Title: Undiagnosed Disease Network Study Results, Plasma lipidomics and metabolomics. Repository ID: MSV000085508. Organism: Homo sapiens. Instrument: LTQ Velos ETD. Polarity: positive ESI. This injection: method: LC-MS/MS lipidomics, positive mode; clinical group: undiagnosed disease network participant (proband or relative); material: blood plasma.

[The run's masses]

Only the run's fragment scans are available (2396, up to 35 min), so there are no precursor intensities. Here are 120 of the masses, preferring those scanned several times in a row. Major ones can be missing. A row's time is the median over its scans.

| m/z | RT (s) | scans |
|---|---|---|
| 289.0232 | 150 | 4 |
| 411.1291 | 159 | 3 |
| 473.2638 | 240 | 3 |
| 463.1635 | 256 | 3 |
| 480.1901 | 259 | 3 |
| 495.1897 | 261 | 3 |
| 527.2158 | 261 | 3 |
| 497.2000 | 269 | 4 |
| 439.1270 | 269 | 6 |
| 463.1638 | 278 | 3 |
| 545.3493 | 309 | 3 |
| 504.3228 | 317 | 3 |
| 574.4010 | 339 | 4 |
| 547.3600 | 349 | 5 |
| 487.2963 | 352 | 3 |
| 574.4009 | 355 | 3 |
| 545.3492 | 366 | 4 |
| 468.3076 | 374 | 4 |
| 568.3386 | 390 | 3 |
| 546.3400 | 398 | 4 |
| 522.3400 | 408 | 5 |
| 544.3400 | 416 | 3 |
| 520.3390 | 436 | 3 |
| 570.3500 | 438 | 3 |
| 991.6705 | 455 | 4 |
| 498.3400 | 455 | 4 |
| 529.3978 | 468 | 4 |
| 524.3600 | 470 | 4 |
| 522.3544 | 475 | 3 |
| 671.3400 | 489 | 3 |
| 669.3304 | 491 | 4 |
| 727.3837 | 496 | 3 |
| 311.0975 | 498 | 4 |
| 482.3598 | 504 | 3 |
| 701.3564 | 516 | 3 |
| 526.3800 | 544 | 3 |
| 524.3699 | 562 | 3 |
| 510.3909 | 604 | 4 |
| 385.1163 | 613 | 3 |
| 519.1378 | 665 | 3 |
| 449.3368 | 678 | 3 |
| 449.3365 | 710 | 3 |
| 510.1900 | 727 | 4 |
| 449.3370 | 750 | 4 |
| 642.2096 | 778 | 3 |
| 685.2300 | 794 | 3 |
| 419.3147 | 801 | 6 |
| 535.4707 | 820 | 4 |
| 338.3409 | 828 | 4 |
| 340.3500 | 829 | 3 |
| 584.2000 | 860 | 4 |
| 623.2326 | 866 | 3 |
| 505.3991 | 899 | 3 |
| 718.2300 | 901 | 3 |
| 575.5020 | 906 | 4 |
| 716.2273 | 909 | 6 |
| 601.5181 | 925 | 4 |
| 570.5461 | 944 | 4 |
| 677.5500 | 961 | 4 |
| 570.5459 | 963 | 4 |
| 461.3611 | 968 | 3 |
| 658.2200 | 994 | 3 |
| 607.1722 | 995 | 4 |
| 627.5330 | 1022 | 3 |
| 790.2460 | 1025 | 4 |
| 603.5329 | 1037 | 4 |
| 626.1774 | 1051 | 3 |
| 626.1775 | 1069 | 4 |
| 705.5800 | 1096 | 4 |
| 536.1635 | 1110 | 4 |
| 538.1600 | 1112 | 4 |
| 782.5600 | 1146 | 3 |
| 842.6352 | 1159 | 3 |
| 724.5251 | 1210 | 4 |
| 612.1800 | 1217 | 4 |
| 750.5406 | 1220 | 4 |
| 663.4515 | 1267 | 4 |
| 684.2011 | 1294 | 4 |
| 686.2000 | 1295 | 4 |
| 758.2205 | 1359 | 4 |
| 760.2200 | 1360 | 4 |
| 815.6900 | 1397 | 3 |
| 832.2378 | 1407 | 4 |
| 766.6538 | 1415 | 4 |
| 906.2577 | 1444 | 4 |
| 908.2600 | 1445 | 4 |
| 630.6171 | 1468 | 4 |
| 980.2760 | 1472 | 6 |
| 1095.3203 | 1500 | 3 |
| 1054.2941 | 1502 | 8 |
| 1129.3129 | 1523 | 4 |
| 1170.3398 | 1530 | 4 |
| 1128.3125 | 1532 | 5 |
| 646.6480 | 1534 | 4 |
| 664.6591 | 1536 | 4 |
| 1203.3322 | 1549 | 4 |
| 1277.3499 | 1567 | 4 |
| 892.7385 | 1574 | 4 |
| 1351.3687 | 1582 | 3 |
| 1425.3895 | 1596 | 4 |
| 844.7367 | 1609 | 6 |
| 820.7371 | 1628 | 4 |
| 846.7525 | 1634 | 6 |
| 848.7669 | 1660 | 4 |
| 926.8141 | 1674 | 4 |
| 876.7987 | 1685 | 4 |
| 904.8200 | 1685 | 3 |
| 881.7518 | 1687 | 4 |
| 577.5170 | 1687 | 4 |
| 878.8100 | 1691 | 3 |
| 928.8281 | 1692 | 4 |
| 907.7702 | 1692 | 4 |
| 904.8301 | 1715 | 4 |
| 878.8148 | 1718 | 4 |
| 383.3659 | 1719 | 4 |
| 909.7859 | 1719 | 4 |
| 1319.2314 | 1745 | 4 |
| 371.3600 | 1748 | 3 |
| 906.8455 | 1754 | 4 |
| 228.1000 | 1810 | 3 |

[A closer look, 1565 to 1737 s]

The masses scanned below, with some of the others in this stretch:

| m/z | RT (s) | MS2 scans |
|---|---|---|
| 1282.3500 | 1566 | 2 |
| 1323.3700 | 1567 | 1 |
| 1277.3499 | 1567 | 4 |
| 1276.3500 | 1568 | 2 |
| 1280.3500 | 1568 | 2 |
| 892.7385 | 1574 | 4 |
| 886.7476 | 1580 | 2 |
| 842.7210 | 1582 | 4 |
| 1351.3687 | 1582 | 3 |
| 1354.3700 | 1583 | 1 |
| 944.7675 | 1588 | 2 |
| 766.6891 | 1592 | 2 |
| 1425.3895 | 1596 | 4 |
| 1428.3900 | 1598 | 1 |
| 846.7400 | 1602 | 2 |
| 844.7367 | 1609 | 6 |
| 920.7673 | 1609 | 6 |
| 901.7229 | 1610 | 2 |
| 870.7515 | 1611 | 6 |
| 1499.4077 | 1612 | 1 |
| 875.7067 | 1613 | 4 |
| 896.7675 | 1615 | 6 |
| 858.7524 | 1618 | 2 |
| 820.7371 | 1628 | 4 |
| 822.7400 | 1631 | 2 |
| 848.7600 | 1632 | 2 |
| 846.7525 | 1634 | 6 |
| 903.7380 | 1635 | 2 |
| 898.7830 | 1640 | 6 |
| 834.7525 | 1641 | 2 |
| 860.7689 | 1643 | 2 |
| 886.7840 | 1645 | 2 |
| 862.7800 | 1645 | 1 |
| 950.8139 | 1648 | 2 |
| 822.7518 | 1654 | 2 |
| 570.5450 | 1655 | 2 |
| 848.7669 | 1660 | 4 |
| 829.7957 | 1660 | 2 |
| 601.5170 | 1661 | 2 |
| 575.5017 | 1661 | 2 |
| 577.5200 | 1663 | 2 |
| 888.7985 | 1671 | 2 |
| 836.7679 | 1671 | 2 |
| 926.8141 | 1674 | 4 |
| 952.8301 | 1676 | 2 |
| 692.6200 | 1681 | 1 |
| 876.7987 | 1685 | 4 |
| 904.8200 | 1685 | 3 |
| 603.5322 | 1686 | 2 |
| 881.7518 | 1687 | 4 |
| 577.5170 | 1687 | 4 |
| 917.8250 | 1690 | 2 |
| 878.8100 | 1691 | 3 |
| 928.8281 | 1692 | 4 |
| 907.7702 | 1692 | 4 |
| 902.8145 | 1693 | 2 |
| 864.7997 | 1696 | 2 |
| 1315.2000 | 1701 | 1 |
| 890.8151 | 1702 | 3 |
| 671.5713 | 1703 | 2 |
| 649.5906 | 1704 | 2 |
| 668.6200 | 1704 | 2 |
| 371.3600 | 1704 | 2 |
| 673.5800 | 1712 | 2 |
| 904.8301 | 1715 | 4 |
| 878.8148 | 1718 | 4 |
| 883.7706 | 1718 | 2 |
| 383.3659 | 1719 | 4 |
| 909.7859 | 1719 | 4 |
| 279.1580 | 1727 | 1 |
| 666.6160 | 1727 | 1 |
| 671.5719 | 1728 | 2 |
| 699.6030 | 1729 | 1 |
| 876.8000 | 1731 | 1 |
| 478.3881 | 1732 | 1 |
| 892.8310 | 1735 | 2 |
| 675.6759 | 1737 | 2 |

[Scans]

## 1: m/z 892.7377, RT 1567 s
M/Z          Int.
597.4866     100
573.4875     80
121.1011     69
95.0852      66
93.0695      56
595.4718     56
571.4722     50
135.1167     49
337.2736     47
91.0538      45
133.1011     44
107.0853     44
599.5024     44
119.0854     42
triacylglycerol; TG 54:8; C57H94O6; [M+NH4]+.
Fragment ions:
m/z 599.5024 C39H67O4+
m/z 597.4866 C39H65O4+
m/z 595.4718 C39H63O4+
m/z 573.4875 C37H65O4+
m/z 571.4722 C37H63O4+
m/z 337.2736 C21H37O3+
m/z 135.1167 C10H15+
m/z 133.1011 C10H13+
m/z 121.1011 C9H13+
m/z 119.0854 C9H11+
m/z 107.0853 C8H11+
m/z 95.0852 C7H11+
m/z 93.0695 C7H9+
m/z 91.0538 C7H7+

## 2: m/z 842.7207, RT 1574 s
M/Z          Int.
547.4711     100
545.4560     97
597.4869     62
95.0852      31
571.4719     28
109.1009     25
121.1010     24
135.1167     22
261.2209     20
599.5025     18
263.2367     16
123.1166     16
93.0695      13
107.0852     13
triacylglycerol; TG 50:5; C53H92O6; [M+NH4]+. Sum composition; the individual chains are not resolved.
Fragment ions:
m/z 599.5025 C39H67O4+
m/z 597.4869 C39H65O4+
m/z 571.4719 C37H63O4+
m/z 547.4711 C35H63O4+
m/z 545.4560 C35H61O4+
m/z 263.2367 C18H31O+
m/z 261.2209 C18H29O+
m/z 135.1167 C10H15+
m/z 123.1166 C9H15+
m/z 121.1010 C9H13+
m/z 109.1009 C8H13+
m/z 107.0852 C8H11+
m/z 95.0852 C7H11+
m/z 93.0695 C7H9+

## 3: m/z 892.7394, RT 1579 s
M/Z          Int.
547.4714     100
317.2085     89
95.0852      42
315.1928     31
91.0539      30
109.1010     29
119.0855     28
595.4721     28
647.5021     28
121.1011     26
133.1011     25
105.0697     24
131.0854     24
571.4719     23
[M+NH4]+ of TG 54:8, C57H94O6 (rule-based lipid annotation). Only the total of carbons and double bonds is known.
Fragment ions:
m/z 647.5021 C43H67O4+
m/z 595.4721 C39H63O4+
m/z 571.4719 C37H63O4+
m/z 547.4714 C35H63O4+
m/z 133.1011 C10H13+
m/z 131.0854 C10H11+
m/z 121.1011 C9H13+
m/z 119.0855 C9H11+
m/z 109.1010 C8H13+
m/z 105.0697 C8H9+
m/z 95.0852 C7H11+
m/z 91.0539 C7H7+

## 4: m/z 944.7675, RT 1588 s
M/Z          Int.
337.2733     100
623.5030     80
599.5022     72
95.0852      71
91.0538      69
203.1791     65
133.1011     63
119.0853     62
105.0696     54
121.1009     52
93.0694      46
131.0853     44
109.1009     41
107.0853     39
triacylglycerol; TG 58:10; C61H98O6; [M+NH4]+.
Fragment ions:
m/z 623.5030 C41H67O4+
m/z 599.5022 C39H67O4+
m/z 337.2733 C21H37O3+
m/z 203.1791 C15H23+
m/z 133.1011 C10H13+
m/z 131.0853 C10H11+
m/z 121.1009 C9H13+
m/z 119.0853 C9H11+
m/z 109.1009 C8H13+
m/z 107.0853 C8H11+
m/z 105.0696 C8H9+
m/z 95.0852 C7H11+
m/z 93.0694 C7H9+
m/z 91.0538 C7H7+

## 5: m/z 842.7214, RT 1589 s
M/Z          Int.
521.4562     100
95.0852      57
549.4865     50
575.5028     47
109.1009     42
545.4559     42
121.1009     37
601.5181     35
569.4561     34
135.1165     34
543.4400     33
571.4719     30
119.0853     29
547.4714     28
Level 3: TG 50:5 | C53H92O6 | [M+NH4]+. Sum composition; the individual chains are not resolved.
Fragment ions:
m/z 601.5181 C39H69O4+
m/z 575.5028 C37H67O4+
m/z 571.4719 C37H63O4+
m/z 569.4561 C37H61O4+
m/z 549.4865 C35H65O4+
m/z 547.4714 C35H63O4+
m/z 545.4559 C35H61O4+
m/z 543.4400 C35H59O4+
m/z 521.4562 C33H61O4+
m/z 135.1165 C10H15+
m/z 121.1009 C9H13+
m/z 119.0853 C9H11+
m/z 109.1009 C8H13+
m/z 95.0852 C7H11+

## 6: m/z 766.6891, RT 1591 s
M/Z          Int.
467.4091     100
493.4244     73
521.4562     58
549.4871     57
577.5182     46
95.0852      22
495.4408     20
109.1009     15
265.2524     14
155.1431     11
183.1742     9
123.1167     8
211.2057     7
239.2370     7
[M+NH4]+ of TG 44:1, C47H88O6 (rule-based lipid annotation).
Fragment ions:
m/z 577.5182 C37H69O4+
m/z 549.4871 C35H65O4+
m/z 521.4562 C33H61O4+
m/z 495.4408 C31H59O4+
m/z 493.4244 C31H57O4+
m/z 467.4091 C29H55O4+
m/z 265.2524 C18H33O+
m/z 239.2370 C16H31O+
m/z 211.2057 C14H27O+
m/z 183.1742 C12H23O+
m/z 155.1431 C10H19O+
m/z 123.1167 C9H15+
m/z 109.1009 C8H13+
m/z 95.0852 C7H11+

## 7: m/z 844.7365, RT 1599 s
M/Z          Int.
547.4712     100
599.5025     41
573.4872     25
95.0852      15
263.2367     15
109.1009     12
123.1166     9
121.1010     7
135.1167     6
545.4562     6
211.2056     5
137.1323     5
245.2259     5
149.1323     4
[M+NH4]+ of TG 50:4, C53H94O6 (rule-based lipid annotation). Sum composition; the individual chains are not resolved.
Fragment ions:
m/z 599.5025 C39H67O4+
m/z 573.4872 C37H65O4+
m/z 547.4712 C35H63O4+
m/z 545.4562 C35H61O4+
m/z 263.2367 C18H31O+
m/z 245.2259 C18H29+
m/z 211.2056 C14H27O+
m/z 149.1323 C11H17+
m/z 137.1323 C10H17+
m/z 135.1167 C10H15+
m/z 123.1166 C9H15+
m/z 121.1010 C9H13+
m/z 109.1009 C8H13+
m/z 95.0852 C7H11+

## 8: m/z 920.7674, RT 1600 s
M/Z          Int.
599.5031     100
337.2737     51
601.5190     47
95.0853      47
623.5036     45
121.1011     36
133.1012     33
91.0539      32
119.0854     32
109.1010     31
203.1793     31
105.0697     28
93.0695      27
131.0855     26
triacylglycerol; TG 56:8; C59H98O6; [M+NH4]+. Only the total of carbons and double bonds is known.
Fragment ions:
m/z 623.5036 C41H67O4+
m/z 601.5190 C39H69O4+
m/z 599.5031 C39H67O4+
m/z 337.2737 C21H37O3+
m/z 203.1793 C15H23+
m/z 133.1012 C10H13+
m/z 131.0855 C10H11+
m/z 121.1011 C9H13+
m/z 119.0854 C9H11+
m/z 109.1010 C8H13+
m/z 105.0697 C8H9+
m/z 95.0853 C7H11+
m/z 93.0695 C7H9+
m/z 91.0539 C7H7+

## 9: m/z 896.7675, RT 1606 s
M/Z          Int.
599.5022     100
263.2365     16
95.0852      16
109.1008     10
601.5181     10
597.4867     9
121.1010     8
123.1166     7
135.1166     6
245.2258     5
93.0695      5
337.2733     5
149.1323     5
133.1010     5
Lipid: TG 54:6 (C57H98O6, [M+NH4]+). Sum composition; the individual chains are not resolved.
Fragment ions:
m/z 601.5181 C39H69O4+
m/z 599.5022 C39H67O4+
m/z 597.4867 C39H65O4+
m/z 337.2733 C21H37O3+
m/z 263.2365 C18H31O+
m/z 245.2258 C18H29+
m/z 149.1323 C11H17+
m/z 135.1166 C10H15+
m/z 133.1010 C10H13+
m/z 123.1166 C9H15+
m/z 121.1010 C9H13+
m/z 109.1008 C8H13+
m/z 95.0852 C7H11+
m/z 93.0695 C7H9+

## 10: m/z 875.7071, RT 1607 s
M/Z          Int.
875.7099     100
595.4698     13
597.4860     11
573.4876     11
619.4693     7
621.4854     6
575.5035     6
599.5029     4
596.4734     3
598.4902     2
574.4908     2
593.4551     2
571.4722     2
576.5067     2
C55H96NaO6+; most likely C55H96O6 as [M+Na]+. No structure assigned. (p = 0.98).
Fragment ions:
m/z 875.7099 C55H96NaO6+ precursor
m/z 619.4693 C39H64NaO4+
m/z 575.5035 C37H67O4+
m/z 573.4876 C37H65O4+
m/z 571.4722 C37H63O4+

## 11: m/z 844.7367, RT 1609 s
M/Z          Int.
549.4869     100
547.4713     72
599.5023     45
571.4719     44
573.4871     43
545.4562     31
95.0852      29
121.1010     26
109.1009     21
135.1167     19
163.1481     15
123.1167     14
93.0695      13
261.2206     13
Level 3: TG 50:4 | C53H94O6 | [M+NH4]+.
Fragment ions:
m/z 599.5023 C39H67O4+
m/z 573.4871 C37H65O4+
m/z 571.4719 C37H63O4+
m/z 549.4869 C35H65O4+
m/z 547.4713 C35H63O4+
m/z 545.4562 C35H61O4+
m/z 261.2206 C18H29O+
m/z 163.1481 C12H19+
m/z 135.1167 C10H15+
m/z 123.1167 C9H15+
m/z 121.1010 C9H13+
m/z 109.1009 C8H13+
m/z 95.0852 C7H11+
m/z 93.0695 C7H9+

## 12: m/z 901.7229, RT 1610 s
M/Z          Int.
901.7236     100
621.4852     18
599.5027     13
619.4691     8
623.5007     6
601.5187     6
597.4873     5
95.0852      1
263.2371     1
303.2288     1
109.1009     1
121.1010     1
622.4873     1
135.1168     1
C57H98NaO6+; most likely C57H98O6 as [M+Na]+. No structure assigned. (p = 0.98).
Fragment ions:
m/z 901.7236 C57H98NaO6+ precursor
m/z 303.2288 C18H32NaO2+
m/z 263.2371 C18H31O+
m/z 121.1010 C9H13+
m/z 109.1009 C8H13+
m/z 95.0852 C7H11+

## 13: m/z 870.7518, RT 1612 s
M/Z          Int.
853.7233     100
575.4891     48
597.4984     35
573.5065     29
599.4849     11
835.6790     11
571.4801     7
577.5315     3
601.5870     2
Elutes with scan 10, and together they fit one molecule, C55H96O6, as [M+Na]+ there and [M+NH4]+ here. So this ion is probably C55H100NO6+.
Fragment ions:
m/z 853.7233 C55H97O6+ (NH3 lost)
m/z 575.4891 C36H65NO4+•
m/z 573.5065 C34H69O6+

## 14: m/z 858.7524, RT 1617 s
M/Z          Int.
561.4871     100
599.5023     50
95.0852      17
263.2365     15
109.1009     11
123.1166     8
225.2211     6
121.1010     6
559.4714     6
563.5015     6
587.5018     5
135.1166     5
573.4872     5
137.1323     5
Lipid: TG 51:4 (C54H96O6, [M+NH4]+).
Fragment ions:
m/z 599.5023 C39H67O4+
m/z 587.5018 C38H67O4+
m/z 573.4872 C37H65O4+
m/z 563.5015 C36H67O4+
m/z 561.4871 C36H65O4+
m/z 559.4714 C36H63O4+
m/z 263.2365 C18H31O+
m/z 225.2211 C15H29O+
m/z 137.1323 C10H17+
m/z 135.1166 C10H15+
m/z 123.1166 C9H15+
m/z 121.1010 C9H13+
m/z 109.1009 C8H13+
m/z 95.0852 C7H11+

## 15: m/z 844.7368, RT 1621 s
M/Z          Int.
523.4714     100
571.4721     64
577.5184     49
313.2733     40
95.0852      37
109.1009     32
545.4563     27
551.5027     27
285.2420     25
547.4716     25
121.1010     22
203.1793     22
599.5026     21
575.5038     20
[M+NH4]+ of TG 50:4, C53H94O6 (rule-based lipid annotation).
Fragment ions:
m/z 599.5026 C39H67O4+
m/z 577.5184 C37H69O4+
m/z 575.5038 C37H67O4+
m/z 571.4721 C37H63O4+
m/z 551.5027 C35H67O4+
m/z 547.4716 C35H63O4+
m/z 545.4563 C35H61O4+
m/z 523.4714 C33H63O4+
m/z 313.2733 C19H37O3+
m/z 285.2420 C17H33O3+
m/z 203.1793 C15H23+
m/z 121.1010 C9H13+
m/z 109.1009 C8H13+
m/z 95.0852 C7H11+

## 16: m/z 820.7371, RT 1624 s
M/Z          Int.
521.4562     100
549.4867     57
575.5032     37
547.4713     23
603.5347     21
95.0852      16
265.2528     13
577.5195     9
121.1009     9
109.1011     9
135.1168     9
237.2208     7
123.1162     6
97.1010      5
Level 3: TG 48:2 | C51H94O6 | [M+NH4]+.
Fragment ions:
m/z 603.5347 C39H71O4+
m/z 577.5195 C37H69O4+
m/z 575.5032 C37H67O4+
m/z 549.4867 C35H65O4+
m/z 547.4713 C35H63O4+
m/z 521.4562 C33H61O4+
m/z 265.2528 C18H33O+
m/z 237.2208 C16H29O+
m/z 135.1168 C10H15+
m/z 123.1162 C9H15+
m/z 121.1009 C9H13+
m/z 109.1011 C8H13+
m/z 97.1010 C7H13+
m/z 95.0852 C7H11+

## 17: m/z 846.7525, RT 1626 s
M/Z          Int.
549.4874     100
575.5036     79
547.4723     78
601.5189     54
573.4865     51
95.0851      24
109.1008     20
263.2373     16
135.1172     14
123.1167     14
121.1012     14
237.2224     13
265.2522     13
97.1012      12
Level 3: TG 50:3 | C53H96O6 | [M+NH4]+.
Fragment ions:
m/z 601.5189 C39H69O4+
m/z 575.5036 C37H67O4+
m/z 573.4865 C37H65O4+
m/z 549.4874 C35H65O4+
m/z 547.4723 C35H63O4+
m/z 265.2522 C18H33O+
m/z 263.2373 C18H31O+
m/z 135.1172 C10H15+
m/z 123.1167 C9H15+
m/z 121.1012 C9H13+
m/z 109.1008 C8H13+
m/z 97.1012 C7H13+
m/z 95.0851 C7H11+

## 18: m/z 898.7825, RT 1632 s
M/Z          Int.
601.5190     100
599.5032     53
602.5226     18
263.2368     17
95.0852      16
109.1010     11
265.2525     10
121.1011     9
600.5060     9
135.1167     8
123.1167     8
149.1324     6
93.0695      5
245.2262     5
[M+NH4]+ of TG 54:5, C57H100O6 (rule-based lipid annotation). Only the total of carbons and double bonds is known.
Fragment ions:
m/z 601.5190 C39H69O4+
m/z 599.5032 C39H67O4+
m/z 265.2525 C18H33O+
m/z 263.2368 C18H31O+
m/z 245.2262 C18H29+
m/z 149.1324 C11H17+
m/z 135.1167 C10H15+
m/z 123.1167 C9H15+
m/z 121.1011 C9H13+
m/z 109.1010 C8H13+
m/z 95.0852 C7H11+
m/z 93.0695 C7H9+

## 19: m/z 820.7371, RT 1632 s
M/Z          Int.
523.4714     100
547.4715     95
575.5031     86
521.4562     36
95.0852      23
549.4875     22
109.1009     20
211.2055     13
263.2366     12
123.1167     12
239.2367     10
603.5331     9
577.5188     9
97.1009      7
[M+NH4]+ of TG 48:2, C51H94O6 (rule-based lipid annotation).
Fragment ions:
m/z 603.5331 C39H71O4+
m/z 577.5188 C37H69O4+
m/z 575.5031 C37H67O4+
m/z 549.4875 C35H65O4+
m/z 547.4715 C35H63O4+
m/z 523.4714 C33H63O4+
m/z 521.4562 C33H61O4+
m/z 263.2366 C18H31O+
m/z 239.2367 C16H31O+
m/z 211.2055 C14H27O+
m/z 123.1167 C9H15+
m/z 109.1009 C8H13+
m/z 97.1009 C7H13+
m/z 95.0852 C7H11+

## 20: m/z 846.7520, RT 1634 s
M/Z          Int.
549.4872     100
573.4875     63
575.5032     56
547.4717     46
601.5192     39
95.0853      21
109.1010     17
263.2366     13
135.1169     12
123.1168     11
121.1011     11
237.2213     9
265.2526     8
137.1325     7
[M+NH4]+ of TG 50:3, C53H96O6 (rule-based lipid annotation).
Fragment ions:
m/z 601.5192 C39H69O4+
m/z 575.5032 C37H67O4+
m/z 573.4875 C37H65O4+
m/z 549.4872 C35H65O4+
m/z 547.4717 C35H63O4+
m/z 265.2526 C18H33O+
m/z 263.2366 C18H31O+
m/z 237.2213 C16H29O+
m/z 137.1325 C10H17+
m/z 135.1169 C10H15+
m/z 123.1168 C9H15+
m/z 121.1011 C9H13+
m/z 109.1010 C8H13+
m/z 95.0853 C7H11+

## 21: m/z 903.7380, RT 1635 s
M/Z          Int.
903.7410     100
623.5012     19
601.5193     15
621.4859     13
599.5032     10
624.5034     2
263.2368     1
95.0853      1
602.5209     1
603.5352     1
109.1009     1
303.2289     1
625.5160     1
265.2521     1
C57H100NaO6+; most likely C57H100O6 as [M+Na]+. No structure assigned. (p = 0.95). Class: Glycerolipids.
Fragment ions:
m/z 903.7410 C57H100NaO6+ precursor
m/z 603.5352 C39H71O4+
m/z 601.5193 C39H69O4+
m/z 599.5032 C39H67O4+
m/z 303.2289 C18H32NaO2+
m/z 265.2521 C18H33O+
m/z 263.2368 C18H31O+
m/z 109.1009 C8H13+
m/z 95.0853 C7H11+

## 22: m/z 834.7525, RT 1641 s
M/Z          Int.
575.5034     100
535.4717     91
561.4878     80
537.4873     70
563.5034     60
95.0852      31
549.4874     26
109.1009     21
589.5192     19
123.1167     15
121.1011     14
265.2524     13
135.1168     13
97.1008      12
triacylglycerol; TG 49:2; C52H96O6; [M+NH4]+.
Fragment ions:
m/z 589.5192 C38H69O4+
m/z 575.5034 C37H67O4+
m/z 563.5034 C36H67O4+
m/z 561.4878 C36H65O4+
m/z 549.4874 C35H65O4+
m/z 537.4873 C34H65O4+
m/z 535.4717 C34H63O4+
m/z 265.2524 C18H33O+
m/z 135.1168 C10H15+
m/z 123.1167 C9H15+
m/z 121.1011 C9H13+
m/z 109.1009 C8H13+
m/z 97.1008 C7H13+
m/z 95.0852 C7H11+

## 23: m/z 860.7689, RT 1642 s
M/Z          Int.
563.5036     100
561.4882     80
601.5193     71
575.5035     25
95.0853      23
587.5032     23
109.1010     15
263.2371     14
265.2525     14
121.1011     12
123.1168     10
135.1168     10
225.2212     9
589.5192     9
Level 3: TG 51:3 | C54H98O6 | [M+NH4]+.
Fragment ions:
m/z 601.5193 C39H69O4+
m/z 589.5192 C38H69O4+
m/z 587.5032 C38H67O4+
m/z 575.5035 C37H67O4+
m/z 563.5036 C36H67O4+
m/z 561.4882 C36H65O4+
m/z 265.2525 C18H33O+
m/z 263.2371 C18H31O+
m/z 225.2212 C15H29O+
m/z 135.1168 C10H15+
m/z 123.1168 C9H15+
m/z 121.1011 C9H13+
m/z 109.1010 C8H13+
m/z 95.0853 C7H11+

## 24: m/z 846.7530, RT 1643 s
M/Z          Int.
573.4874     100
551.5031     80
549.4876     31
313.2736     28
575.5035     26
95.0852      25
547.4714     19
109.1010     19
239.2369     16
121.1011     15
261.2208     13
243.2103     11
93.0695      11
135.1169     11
Level 3: TG 50:3 | C53H96O6 | [M+NH4]+.
Fragment ions:
m/z 575.5035 C37H67O4+
m/z 573.4874 C37H65O4+
m/z 551.5031 C35H67O4+
m/z 549.4876 C35H65O4+
m/z 547.4714 C35H63O4+
m/z 313.2736 C19H37O3+
m/z 261.2208 C18H29O+
m/z 243.2103 C18H27+
m/z 239.2369 C16H31O+
m/z 135.1169 C10H15+
m/z 121.1011 C9H13+
m/z 109.1010 C8H13+
m/z 95.0852 C7H11+
m/z 93.0695 C7H9+

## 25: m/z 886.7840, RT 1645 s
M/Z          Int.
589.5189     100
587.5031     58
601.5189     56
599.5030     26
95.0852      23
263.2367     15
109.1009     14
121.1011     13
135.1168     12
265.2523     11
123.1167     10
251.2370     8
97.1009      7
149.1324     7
Lipid: TG 53:4 (C56H100O6, [M+NH4]+).
Fragment ions:
m/z 601.5189 C39H69O4+
m/z 599.5030 C39H67O4+
m/z 589.5189 C38H69O4+
m/z 587.5031 C38H67O4+
m/z 265.2523 C18H33O+
m/z 263.2367 C18H31O+
m/z 251.2370 C17H31O+
m/z 149.1324 C11H17+
m/z 135.1168 C10H15+
m/z 123.1167 C9H15+
m/z 121.1011 C9H13+
m/z 109.1009 C8H13+
m/z 97.1009 C7H13+
m/z 95.0852 C7H11+

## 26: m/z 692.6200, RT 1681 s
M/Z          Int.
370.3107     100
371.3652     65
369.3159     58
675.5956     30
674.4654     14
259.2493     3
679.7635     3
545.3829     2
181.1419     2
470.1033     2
Mass differences fit NH3 to 675.5956. Tentative formulas, best first: C42H83N3O2P+ 0.12.

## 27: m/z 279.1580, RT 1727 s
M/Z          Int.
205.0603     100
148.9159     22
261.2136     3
Ion formula C16H23O4+; adduct and structure open. A better scan would help confirm this. Much of the strong signal is not assigned to this ion.

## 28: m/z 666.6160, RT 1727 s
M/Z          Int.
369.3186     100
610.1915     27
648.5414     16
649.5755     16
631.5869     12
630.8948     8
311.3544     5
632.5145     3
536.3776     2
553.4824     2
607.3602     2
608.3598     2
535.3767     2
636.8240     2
Best ion formula, uncertain: C45H80NO2+. A better scan would help confirm this.

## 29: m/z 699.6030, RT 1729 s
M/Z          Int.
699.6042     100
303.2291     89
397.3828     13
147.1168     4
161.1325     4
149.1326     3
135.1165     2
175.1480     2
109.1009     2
[M+Na]+ of C47H80O2; probably SE 29:1/18:2, CCCCCC=CCC=CCCCCCCCC(=O)OC1CCC2(C)C(=CCC3C2CCC2(C)C(C(C)CCC(CC)C(C)C)CCC32)C1 or a near isomer. (p = 0.80).
Fragment ions:
m/z 699.6042 C47H80NaO2+ precursor
m/z 397.3828 C29H49+
m/z 303.2291 C18H32NaO2+
m/z 161.1325 C12H17+
m/z 147.1168 C11H15+

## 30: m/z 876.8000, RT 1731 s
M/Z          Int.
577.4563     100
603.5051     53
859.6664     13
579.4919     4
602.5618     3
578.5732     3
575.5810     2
Best ion formula, uncertain: C55H106NO6+. Much of the strong signal is not assigned to this ion.

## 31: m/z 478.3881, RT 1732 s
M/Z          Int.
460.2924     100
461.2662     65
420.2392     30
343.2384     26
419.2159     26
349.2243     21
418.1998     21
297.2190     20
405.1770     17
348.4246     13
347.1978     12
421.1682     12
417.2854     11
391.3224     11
Best ion formula, uncertain: C29H52NO4+. A better scan would help confirm this. Much of the strong signal is not assigned to this ion.

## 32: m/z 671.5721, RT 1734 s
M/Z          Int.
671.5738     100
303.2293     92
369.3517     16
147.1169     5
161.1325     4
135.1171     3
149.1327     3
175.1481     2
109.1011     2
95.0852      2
C45H76O2, [M+Na]+: CE 18:2 or an isomer (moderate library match).
Fragment ions:
m/z 671.5738 C45H76NaO2+ precursor
m/z 369.3517 C27H45+
m/z 303.2293 C18H32NaO2+
m/z 161.1325 C12H17+

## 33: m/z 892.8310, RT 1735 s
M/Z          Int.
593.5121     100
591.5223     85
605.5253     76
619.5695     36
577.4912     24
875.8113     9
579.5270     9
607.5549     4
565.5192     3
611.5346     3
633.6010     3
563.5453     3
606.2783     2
Ion formula C56H110NO6+; adduct and structure open. A better scan would help confirm this. (p = 0.98).
Fragment ions:
m/z 593.5121 C37H69O5+
m/z 591.5223 C37H69NO4+•

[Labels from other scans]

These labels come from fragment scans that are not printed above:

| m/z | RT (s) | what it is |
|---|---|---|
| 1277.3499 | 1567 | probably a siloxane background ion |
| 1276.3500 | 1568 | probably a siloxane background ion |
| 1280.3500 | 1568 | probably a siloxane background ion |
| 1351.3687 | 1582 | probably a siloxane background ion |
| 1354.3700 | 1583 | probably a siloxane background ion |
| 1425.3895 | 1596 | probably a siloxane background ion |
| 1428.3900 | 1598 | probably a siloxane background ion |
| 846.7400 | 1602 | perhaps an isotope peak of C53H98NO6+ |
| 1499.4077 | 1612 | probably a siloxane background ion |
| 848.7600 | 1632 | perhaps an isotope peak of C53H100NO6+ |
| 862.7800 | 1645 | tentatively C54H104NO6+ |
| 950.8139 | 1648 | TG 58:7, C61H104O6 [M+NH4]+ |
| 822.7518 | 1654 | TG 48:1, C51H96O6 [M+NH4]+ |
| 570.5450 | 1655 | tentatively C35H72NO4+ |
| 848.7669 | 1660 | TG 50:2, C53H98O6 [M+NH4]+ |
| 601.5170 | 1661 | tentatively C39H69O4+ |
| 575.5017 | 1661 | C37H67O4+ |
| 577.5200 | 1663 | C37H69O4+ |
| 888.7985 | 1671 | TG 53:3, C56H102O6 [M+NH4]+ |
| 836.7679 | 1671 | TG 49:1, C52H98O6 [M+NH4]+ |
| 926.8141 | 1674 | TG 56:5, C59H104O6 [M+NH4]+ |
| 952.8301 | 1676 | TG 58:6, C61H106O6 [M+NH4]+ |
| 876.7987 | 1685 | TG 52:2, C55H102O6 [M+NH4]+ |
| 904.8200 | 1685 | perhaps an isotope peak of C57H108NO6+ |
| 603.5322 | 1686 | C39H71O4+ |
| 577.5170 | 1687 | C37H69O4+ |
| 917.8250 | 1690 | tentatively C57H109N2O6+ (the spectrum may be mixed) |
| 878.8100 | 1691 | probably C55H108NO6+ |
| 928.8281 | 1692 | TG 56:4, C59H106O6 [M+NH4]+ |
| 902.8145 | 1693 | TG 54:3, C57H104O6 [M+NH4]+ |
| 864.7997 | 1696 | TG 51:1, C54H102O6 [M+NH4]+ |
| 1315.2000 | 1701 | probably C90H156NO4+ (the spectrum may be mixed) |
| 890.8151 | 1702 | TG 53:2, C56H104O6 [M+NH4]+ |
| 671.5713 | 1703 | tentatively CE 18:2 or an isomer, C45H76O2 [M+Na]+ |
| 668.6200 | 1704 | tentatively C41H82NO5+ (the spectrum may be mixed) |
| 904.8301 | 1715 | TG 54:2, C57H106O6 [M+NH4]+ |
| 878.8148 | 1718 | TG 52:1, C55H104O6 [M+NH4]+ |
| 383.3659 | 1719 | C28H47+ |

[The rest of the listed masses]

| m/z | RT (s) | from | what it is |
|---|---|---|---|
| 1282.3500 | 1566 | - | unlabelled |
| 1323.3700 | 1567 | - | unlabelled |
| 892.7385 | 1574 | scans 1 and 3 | TG 54:8, C57H94O6 [M+NH4]+ |
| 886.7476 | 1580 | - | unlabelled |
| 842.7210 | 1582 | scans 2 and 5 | TG 50:5, C53H92O6 [M+NH4]+ |
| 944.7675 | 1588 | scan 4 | TG 58:10, C61H98O6 [M+NH4]+ |
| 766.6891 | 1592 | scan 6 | TG 44:1, C47H88O6 [M+NH4]+ |
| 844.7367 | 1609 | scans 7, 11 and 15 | TG 50:4, C53H94O6 [M+NH4]+ |
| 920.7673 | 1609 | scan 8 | TG 56:8, C59H98O6 [M+NH4]+ |
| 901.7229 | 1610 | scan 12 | probably C57H98O6 [M+Na]+ |
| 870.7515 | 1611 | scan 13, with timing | probably [M+NH4]+ of the molecule that gives 875.7067 (C55H96O6) |
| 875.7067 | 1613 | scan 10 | probably C55H96O6 [M+Na]+ |
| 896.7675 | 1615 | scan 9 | TG 54:6, C57H98O6 [M+NH4]+ |
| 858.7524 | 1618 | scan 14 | TG 51:4, C54H96O6 [M+NH4]+ |
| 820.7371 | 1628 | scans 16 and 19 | TG 48:2, C51H94O6 [M+NH4]+ |
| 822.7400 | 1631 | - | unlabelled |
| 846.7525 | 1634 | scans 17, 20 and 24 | TG 50:3, C53H96O6 [M+NH4]+ |
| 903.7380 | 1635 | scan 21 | probably C57H100O6 [M+Na]+ |
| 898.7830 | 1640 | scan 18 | TG 54:5, C57H100O6 [M+NH4]+ |
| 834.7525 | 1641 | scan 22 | TG 49:2, C52H96O6 [M+NH4]+ |
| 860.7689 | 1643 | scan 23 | TG 51:3, C54H98O6 [M+NH4]+ |
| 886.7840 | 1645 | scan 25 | TG 53:4, C56H100O6 [M+NH4]+ |
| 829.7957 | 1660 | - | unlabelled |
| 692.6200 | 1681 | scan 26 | unlabelled |
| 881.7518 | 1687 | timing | probably [M+Na]+ of the molecule that gives 876.7987 (TG 52:2) |
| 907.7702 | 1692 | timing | probably [M+Na]+ of the molecule that gives 902.8145 (TG 54:3) |
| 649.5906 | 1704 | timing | probably [M+H]+ of the molecule that gives 671.5713 (tentatively CE 18:2 or an isomer) |
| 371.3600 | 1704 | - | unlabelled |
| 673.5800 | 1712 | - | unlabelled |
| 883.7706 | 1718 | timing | probably [M+Na]+ of the molecule that gives 878.8148 (TG 52:1) |
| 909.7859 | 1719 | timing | probably [M+Na]+ of the molecule that gives 904.8301 (TG 54:2) |
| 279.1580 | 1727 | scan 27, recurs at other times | probably C16H23O4+ (the spectrum may be mixed) (perhaps background, or a peak's tail) |
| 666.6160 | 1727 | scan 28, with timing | probably [M+NH4]+ of the molecule that gives 671.5719 (tentatively CE 18:2 or an isomer) |
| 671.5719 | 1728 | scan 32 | tentatively CE 18:2 or an isomer, C45H76O2 [M+Na]+ |
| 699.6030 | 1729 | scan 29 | likely SE 29:1/18:2 or an isomer, C47H80O2 [M+Na]+ |
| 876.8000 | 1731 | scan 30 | tentatively C55H106NO6+ (the spectrum may be mixed) |
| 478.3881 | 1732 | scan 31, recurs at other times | tentatively C29H52NO4+ (the spectrum may be mixed) (perhaps background, or a peak's tail) |
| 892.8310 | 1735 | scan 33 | probably C56H110NO6+ |
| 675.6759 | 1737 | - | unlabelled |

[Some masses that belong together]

- At 1613 s, 2 masses probably come from one molecule, C55H96O6: 875.7067 [M+Na]+ and 870.7515 [M+NH4]+.
- At 1685 s, 2 masses probably come from one molecule, TG 52:2 (C55H102O6): 876.7987 [M+NH4]+ and 881.7518 [M+Na]+.
- At 1693 s, 2 masses probably come from one molecule, TG 54:3 (C57H104O6): 902.8145 [M+NH4]+ and 907.7702 [M+Na]+.
- At 1703 s, 2 masses probably come from one molecule, tentatively CE 18:2 or an isomer (C45H76O2): 671.5713 [M+Na]+ and 649.5906 [M+H]+.
- At 1715 s, 2 masses probably come from one molecule, TG 54:2 (C57H106O6): 904.8301 [M+NH4]+ and 909.7859 [M+Na]+.
- At 1718 s, 2 masses probably come from one molecule, TG 52:1 (C55H104O6): 878.8148 [M+NH4]+ and 883.7706 [M+Na]+.
- At 1728 s, 2 masses probably come from one molecule, tentatively CE 18:2 or an isomer (C45H76O2): 671.5719 [M+Na]+ and 666.6160 [M+NH4]+.